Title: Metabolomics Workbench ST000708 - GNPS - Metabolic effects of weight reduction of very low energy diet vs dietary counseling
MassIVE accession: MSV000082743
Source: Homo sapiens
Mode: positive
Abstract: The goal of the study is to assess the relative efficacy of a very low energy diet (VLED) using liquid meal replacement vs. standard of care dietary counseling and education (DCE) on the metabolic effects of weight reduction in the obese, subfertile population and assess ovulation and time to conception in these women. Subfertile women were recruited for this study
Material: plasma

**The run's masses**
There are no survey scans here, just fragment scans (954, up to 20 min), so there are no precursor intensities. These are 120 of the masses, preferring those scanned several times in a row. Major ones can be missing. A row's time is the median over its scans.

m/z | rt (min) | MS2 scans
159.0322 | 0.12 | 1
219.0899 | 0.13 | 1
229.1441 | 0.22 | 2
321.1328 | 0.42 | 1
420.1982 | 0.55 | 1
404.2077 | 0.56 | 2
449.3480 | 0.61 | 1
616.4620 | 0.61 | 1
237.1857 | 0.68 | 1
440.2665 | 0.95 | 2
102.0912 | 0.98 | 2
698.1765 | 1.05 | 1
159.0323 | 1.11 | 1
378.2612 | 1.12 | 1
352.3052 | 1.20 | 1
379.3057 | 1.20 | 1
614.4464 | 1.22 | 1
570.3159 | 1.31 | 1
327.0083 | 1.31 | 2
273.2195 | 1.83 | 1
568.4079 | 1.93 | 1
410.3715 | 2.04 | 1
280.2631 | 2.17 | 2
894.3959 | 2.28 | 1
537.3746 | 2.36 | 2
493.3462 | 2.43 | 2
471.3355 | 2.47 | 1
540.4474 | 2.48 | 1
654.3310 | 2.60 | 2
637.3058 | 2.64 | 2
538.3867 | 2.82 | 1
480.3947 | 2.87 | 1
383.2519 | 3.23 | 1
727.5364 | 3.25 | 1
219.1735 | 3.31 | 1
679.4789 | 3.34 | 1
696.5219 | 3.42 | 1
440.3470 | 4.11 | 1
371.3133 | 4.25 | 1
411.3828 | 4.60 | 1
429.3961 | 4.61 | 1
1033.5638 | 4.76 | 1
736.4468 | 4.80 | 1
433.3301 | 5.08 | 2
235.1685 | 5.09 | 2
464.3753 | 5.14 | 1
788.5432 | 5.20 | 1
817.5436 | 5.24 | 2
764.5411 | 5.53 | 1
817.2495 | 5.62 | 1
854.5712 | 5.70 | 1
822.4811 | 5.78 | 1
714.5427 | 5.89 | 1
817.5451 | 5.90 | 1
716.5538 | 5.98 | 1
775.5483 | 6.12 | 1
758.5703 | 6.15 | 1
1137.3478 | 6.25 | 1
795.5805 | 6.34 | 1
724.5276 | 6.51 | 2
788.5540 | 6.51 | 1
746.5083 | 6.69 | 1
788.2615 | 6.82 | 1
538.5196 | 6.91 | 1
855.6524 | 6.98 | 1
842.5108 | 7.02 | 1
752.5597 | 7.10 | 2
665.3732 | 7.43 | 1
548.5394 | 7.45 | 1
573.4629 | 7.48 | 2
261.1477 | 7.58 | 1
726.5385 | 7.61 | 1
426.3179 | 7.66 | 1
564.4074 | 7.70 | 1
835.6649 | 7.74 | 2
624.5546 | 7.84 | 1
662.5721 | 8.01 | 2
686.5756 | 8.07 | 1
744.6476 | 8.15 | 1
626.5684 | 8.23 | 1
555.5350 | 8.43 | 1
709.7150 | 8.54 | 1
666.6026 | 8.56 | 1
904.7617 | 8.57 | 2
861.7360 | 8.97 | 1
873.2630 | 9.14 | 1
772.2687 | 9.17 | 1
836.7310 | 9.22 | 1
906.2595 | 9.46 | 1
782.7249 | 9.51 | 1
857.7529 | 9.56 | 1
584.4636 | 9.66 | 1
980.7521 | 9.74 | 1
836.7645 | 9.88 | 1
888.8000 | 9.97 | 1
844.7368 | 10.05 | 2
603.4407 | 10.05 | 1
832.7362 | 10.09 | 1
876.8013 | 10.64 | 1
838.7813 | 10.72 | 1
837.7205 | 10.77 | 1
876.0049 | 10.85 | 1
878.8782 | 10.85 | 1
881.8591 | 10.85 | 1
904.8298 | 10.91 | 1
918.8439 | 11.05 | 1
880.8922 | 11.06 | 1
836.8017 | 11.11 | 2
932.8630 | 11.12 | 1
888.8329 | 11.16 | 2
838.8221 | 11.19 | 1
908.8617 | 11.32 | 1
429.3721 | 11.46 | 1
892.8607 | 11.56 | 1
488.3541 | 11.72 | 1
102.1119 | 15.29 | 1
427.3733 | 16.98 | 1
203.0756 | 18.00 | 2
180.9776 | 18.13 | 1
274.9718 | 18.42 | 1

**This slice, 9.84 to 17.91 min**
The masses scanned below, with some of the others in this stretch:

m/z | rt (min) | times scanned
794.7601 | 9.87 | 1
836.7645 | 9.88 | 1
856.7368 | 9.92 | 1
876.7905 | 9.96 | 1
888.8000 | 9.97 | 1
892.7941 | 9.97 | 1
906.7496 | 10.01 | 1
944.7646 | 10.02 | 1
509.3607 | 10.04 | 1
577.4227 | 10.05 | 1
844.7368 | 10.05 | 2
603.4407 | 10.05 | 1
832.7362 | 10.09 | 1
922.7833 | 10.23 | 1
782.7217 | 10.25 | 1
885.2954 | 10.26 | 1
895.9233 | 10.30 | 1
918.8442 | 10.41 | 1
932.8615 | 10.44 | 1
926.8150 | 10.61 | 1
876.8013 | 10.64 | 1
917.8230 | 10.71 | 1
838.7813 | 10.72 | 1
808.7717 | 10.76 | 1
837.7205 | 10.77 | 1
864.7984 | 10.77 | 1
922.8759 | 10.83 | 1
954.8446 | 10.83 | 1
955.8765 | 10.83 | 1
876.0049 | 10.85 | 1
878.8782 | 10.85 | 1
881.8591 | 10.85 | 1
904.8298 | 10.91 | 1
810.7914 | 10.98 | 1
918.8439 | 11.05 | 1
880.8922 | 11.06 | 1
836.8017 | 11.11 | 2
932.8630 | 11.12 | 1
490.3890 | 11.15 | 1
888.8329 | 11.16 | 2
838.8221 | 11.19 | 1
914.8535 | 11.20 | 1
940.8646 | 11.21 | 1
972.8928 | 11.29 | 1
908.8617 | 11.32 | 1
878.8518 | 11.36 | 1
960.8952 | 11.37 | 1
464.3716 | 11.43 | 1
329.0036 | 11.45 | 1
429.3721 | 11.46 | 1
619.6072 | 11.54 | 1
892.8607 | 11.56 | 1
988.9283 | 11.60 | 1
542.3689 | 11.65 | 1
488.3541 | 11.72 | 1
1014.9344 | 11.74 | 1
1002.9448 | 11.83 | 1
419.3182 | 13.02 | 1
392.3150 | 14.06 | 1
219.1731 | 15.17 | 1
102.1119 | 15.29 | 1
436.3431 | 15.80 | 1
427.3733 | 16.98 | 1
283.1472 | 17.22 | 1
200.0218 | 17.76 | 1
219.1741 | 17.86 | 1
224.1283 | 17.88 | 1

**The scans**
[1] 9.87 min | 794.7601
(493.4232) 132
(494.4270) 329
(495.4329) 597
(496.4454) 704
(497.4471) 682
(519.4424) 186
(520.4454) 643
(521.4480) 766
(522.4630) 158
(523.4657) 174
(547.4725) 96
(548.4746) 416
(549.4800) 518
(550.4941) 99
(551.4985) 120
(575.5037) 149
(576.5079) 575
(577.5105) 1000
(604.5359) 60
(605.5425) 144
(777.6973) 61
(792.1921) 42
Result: Best ion formula, uncertain: C50H100NO5+.

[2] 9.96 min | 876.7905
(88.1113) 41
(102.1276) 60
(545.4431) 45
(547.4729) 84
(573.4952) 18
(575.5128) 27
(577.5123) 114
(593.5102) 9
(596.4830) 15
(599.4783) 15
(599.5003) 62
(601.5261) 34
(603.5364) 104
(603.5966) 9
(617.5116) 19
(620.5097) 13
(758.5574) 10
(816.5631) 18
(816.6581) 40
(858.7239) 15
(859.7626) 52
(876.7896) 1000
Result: Mass differences fit NH3 to 859.7626. Small ions: 102.1276 C6H16N+, 88.1113 C5H14N+.

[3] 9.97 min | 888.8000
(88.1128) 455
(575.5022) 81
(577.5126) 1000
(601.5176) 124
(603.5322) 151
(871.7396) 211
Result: The ion is C56H106NO6+. A better scan would help confirm this.

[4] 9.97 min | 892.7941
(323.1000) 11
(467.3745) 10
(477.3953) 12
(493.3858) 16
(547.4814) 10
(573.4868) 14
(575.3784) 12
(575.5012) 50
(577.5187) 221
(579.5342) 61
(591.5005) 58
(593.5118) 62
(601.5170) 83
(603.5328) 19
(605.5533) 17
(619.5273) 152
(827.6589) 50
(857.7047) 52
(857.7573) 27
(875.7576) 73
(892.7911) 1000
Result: Likely formula C55H102O7 ([M+NH4]+, ion C55H106NO7+).
Assigned peaks:
467.3745 = C28H51O5+
477.3953 = C30H53O4+
493.3858 = C30H53O5+
575.5012 = C37H67O4+
577.5187 = C37H69O4+
579.5342 = C37H71O4+
591.5005 = C37H67O5+
593.5118 = C37H69O5+
603.5328 = C39H71O4+
605.5533 = C39H73O4+
619.5273 = C39H71O5+
857.7573 = C55H101O6+
892.7911 = C55H106NO7+ precursor

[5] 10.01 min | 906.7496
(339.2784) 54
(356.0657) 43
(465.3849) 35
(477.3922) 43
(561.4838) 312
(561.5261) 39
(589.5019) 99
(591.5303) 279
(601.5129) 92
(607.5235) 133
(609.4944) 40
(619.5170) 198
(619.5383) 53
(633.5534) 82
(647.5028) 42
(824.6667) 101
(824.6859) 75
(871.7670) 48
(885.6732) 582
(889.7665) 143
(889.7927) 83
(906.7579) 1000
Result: Best ion formula, uncertain: C58H100NO6+.

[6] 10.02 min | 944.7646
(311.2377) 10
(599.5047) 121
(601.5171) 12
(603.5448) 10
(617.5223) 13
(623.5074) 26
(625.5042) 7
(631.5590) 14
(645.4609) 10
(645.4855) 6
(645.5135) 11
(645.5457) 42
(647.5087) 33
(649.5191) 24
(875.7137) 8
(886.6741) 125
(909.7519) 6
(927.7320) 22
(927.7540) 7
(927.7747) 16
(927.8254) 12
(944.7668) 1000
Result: The ion is C61H102NO6+. Likely class: Glycerolipids.
Assigned peaks:
311.2377 = C22H31O+
599.5047 = C39H67O4+
601.5171 = C39H69O4+
623.5074 = C44H65NO+•
645.4855 = C43H65O4+
645.5457 = C41H73O5+
647.5087 = C39H69NO6+•
649.5191 = C43H69O4+
875.7137 = C57H95O6+
944.7668 = C61H102NO6+ precursor

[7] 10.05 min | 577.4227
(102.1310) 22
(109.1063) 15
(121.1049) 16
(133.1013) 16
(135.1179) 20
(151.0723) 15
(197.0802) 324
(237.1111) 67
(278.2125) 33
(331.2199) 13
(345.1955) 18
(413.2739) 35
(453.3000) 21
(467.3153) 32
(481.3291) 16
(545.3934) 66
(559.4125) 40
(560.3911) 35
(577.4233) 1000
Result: Mass differences fit H2O to 559.4125. Small ions: 133.1013 C10H13+.

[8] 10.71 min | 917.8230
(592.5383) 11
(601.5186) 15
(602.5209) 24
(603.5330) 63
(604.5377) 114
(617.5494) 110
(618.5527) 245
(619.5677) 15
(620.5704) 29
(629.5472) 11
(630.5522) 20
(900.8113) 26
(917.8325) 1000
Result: Best ion formula, uncertain: C57H109N2O6+. This ion alone may not settle the call.
Assigned peaks:
601.5186 = C39H69O4+
619.5677 = C40H75O4+
917.8325 = C57H109N2O6+ precursor

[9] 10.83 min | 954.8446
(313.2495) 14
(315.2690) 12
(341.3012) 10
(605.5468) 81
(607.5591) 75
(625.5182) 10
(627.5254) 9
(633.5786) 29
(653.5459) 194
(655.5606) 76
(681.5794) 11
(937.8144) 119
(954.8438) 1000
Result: The ion is C61H112NO6+. Likely class: Glycerolipids.
Assigned peaks:
315.2690 = C22H35O+
605.5468 = C39H73O4+
625.5182 = C41H69O4+
633.5786 = C41H77O4+
653.5459 = C43H73O4+
681.5794 = C45H77O4+
954.8438 = C61H112NO6+ precursor

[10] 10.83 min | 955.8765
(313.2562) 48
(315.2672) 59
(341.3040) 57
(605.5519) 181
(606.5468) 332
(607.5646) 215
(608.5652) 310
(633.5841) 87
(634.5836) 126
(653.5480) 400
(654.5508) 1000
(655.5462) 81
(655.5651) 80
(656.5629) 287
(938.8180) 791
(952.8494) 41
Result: Best ion formula, uncertain: C61H115N2O5+. This ion alone may not settle the call.

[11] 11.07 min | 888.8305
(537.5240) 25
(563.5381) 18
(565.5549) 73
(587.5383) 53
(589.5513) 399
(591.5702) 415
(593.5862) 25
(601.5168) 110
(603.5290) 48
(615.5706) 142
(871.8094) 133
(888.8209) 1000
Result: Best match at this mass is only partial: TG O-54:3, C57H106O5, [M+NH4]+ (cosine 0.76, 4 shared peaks).

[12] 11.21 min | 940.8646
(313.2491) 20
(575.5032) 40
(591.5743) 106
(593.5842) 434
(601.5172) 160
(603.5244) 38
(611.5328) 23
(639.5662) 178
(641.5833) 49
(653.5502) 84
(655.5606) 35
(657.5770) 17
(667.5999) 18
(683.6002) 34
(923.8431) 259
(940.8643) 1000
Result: The ion is C61H114NO5+. Likely class: Glycerolipids.
Assigned peaks:
575.5032 = C37H67O4+
593.5842 = C39H77O3+
601.5172 = C39H69O4+
641.5833 = C43H77O3+
657.5770 = C43H77O4+
667.5999 = C45H79O3+
683.6002 = C45H79O4+
923.8431 = C61H111O5+
940.8643 = C61H114NO5+ precursor

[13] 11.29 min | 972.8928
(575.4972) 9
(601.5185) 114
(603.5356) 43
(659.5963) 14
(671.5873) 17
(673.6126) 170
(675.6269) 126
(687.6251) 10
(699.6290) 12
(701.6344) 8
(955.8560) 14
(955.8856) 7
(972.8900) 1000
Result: [M+NH4]+ of TG 59:3, C62H114O6 (rule-based lipid annotation). Sum composition; the individual chains are not resolved.
Assigned peaks:
601.5185 = C39H69O4+
603.5356 = C39H71O4+
659.5963 = C43H79O4+
673.6126 = C44H81O4+
675.6269 = C44H83O4+
687.6251 = C45H83O4+
699.6290 = C46H83O4+
972.8900 = C62H118NO6+ precursor

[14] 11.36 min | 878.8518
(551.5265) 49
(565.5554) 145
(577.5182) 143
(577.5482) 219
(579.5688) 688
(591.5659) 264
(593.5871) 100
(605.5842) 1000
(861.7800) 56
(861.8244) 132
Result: Likely formula C56H108O5 ([M+NH4]+, ion C56H112NO5+). Likely class: Glycerolipids.
Assigned peaks:
565.5554 = C37H73O3+
579.5688 = C38H75O3+
593.5871 = C39H77O3+
605.5842 = C40H77O3+
861.8244 = C56H109O5+

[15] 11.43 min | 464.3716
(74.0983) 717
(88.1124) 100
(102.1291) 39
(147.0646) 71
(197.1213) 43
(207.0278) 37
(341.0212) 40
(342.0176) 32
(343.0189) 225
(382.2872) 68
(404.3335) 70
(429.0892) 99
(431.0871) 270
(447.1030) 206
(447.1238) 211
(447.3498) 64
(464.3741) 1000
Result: Best ion formula, uncertain: C28H50NO4+. A better scan would help confirm this.

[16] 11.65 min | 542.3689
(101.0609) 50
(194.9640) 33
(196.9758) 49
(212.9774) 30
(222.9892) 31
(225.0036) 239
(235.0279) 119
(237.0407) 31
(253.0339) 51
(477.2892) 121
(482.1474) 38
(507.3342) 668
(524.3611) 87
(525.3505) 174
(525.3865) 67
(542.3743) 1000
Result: Mass differences fit H2O to 524.3611, H2O + NH3 to 507.3342.

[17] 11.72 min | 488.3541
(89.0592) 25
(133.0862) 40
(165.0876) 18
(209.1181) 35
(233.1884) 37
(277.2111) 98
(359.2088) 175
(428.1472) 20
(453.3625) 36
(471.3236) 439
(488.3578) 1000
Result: Small ions: 133.0862 C6H13O3+, 89.0592 C4H9O2+.

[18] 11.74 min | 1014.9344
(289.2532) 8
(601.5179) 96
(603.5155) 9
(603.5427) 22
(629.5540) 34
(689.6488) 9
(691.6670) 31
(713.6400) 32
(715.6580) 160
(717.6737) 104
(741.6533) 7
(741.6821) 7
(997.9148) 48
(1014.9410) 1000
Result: Level 3: TG 62:3 | C65H120O6 | [M+NH4]+. Sum composition; the individual chains are not resolved.
Assigned peaks:
289.2532 = C20H33O+
601.5179 = C39H69O4+
713.6400 = C47H85O4+
715.6580 = C47H87O4+
717.6737 = C47H89O4+
997.9148 = C65H121O6+
1014.9410 = C65H124NO6+ precursor

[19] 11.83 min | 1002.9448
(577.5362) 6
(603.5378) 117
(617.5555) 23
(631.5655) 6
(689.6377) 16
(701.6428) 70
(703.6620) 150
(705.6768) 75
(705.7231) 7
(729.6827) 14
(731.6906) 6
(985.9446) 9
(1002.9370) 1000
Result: [M+NH4]+ of TG 61:2, C64H120O6 (rule-based lipid annotation). Sum composition; the individual chains are not resolved.
Assigned peaks:
603.5378 = C39H71O4+
631.5655 = C41H75O4+
701.6428 = C46H85O4+
703.6620 = C46H87O4+
705.6768 = C46H89O4+
731.6906 = C48H91O4+
1002.9370 = C64H124NO6+ precursor

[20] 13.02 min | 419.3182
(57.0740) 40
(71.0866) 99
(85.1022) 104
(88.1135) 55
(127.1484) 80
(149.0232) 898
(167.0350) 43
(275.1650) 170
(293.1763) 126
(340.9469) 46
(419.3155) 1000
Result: Formula candidates: C23H47O4S+ 0.11. Small ions: 127.1484 C9H19+.

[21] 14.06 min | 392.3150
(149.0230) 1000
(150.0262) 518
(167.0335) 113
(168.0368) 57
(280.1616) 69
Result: Best ion formula, uncertain: C24H42NO3+. This spectrum alone may not be enough to confirm it.
Assigned peaks:
149.0230 = C8H5O3+

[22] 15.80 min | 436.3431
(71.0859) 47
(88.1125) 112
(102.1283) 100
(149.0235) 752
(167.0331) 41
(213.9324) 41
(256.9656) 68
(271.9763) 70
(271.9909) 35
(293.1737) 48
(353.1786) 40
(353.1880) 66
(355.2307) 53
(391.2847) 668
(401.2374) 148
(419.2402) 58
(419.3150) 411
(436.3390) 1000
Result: Likely formula C26H42O4 ([M+NH4]+, ion C26H46NO4+). Likely class: Benzene and substituted derivatives.
Assigned peaks:
71.0859 = C5H11+
149.0235 = C8H5O3+
167.0331 = C8H7O4+
293.1737 = C17H25O4+
391.2847 = C24H39O4+
419.3150 = C26H43O4+
436.3390 = C26H46NO4+ precursor

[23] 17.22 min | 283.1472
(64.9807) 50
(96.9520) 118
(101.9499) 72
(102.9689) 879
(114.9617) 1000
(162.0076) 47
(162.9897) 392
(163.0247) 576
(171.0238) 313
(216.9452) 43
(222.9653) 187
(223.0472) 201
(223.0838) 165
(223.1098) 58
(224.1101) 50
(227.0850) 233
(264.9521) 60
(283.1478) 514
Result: Best ion formula, uncertain: C12H28O3PS+.

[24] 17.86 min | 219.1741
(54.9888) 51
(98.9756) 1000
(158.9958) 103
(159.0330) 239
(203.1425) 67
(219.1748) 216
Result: Best ion formula, uncertain: C15H23O+. This spectrum alone may not be enough to confirm it. Much of the strong signal is not assigned to this ion.

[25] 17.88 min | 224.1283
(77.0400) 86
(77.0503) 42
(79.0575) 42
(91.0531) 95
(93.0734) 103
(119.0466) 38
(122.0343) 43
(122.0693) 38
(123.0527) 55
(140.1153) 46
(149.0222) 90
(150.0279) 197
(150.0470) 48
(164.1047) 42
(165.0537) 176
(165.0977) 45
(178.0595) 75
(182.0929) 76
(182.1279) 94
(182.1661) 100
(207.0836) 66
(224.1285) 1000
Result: Best ion formula, uncertain: C12H18NO3+.

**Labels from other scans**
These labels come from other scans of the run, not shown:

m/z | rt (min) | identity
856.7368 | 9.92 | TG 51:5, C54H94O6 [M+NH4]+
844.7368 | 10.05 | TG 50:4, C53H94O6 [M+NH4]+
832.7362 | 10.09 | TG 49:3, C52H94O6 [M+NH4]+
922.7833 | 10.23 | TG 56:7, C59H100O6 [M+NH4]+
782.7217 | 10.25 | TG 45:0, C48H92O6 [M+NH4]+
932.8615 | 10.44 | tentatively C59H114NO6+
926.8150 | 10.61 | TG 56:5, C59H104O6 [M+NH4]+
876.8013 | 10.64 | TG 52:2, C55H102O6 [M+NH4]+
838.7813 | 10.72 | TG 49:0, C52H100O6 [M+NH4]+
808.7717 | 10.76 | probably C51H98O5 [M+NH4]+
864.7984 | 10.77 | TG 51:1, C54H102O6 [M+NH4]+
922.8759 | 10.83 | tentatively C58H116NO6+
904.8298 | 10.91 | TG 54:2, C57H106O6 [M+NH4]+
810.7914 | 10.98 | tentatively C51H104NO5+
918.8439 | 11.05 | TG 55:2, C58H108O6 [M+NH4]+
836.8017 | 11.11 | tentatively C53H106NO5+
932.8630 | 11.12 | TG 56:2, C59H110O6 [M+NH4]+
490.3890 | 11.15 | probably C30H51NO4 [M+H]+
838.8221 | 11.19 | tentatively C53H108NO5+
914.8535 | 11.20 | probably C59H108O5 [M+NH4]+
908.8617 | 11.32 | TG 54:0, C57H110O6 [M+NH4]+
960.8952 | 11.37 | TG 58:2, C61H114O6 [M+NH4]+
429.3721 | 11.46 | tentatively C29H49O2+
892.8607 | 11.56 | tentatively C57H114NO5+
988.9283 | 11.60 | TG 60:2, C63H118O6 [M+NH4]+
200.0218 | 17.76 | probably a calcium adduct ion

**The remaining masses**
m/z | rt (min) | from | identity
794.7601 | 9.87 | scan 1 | tentatively C50H100NO5+
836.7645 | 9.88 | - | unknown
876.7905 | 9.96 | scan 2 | unknown
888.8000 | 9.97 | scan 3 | probably C56H106NO6+
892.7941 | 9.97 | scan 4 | probably C55H102O7 [M+NH4]+
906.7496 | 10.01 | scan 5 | tentatively C58H100NO6+
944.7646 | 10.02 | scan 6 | C61H102NO6+
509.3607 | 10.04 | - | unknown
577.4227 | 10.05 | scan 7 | unknown
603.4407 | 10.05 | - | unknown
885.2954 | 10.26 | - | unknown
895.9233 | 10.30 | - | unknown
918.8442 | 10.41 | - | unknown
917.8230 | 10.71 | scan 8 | tentatively C57H109N2O6+
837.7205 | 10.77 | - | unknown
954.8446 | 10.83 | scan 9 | C61H112NO6+
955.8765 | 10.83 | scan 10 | tentatively C61H115N2O5+
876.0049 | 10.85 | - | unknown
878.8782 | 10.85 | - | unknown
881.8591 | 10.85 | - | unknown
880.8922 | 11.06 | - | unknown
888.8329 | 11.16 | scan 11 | unknown
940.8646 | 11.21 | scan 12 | C61H114NO5+
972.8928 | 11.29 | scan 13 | TG 59:3, C62H114O6 [M+NH4]+
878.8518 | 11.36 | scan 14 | probably C56H108O5 [M+NH4]+
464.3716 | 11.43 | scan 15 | tentatively C28H50NO4+
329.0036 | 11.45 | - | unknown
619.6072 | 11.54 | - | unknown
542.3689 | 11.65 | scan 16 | unknown
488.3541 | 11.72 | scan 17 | unknown
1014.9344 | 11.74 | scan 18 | TG 62:3, C65H120O6 [M+NH4]+
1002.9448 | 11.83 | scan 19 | TG 61:2, C64H120O6 [M+NH4]+
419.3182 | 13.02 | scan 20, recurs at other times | unknown (perhaps background, or a peak's tail)
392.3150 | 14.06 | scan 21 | tentatively C24H42NO3+
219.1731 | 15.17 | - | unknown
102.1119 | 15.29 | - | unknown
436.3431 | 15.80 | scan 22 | probably C26H42O4 [M+NH4]+
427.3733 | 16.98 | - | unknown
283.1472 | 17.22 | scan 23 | tentatively C12H28O3PS+
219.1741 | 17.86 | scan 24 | tentatively C15H23O+ (the spectrum may be mixed)
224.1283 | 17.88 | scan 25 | tentatively C12H18NO3+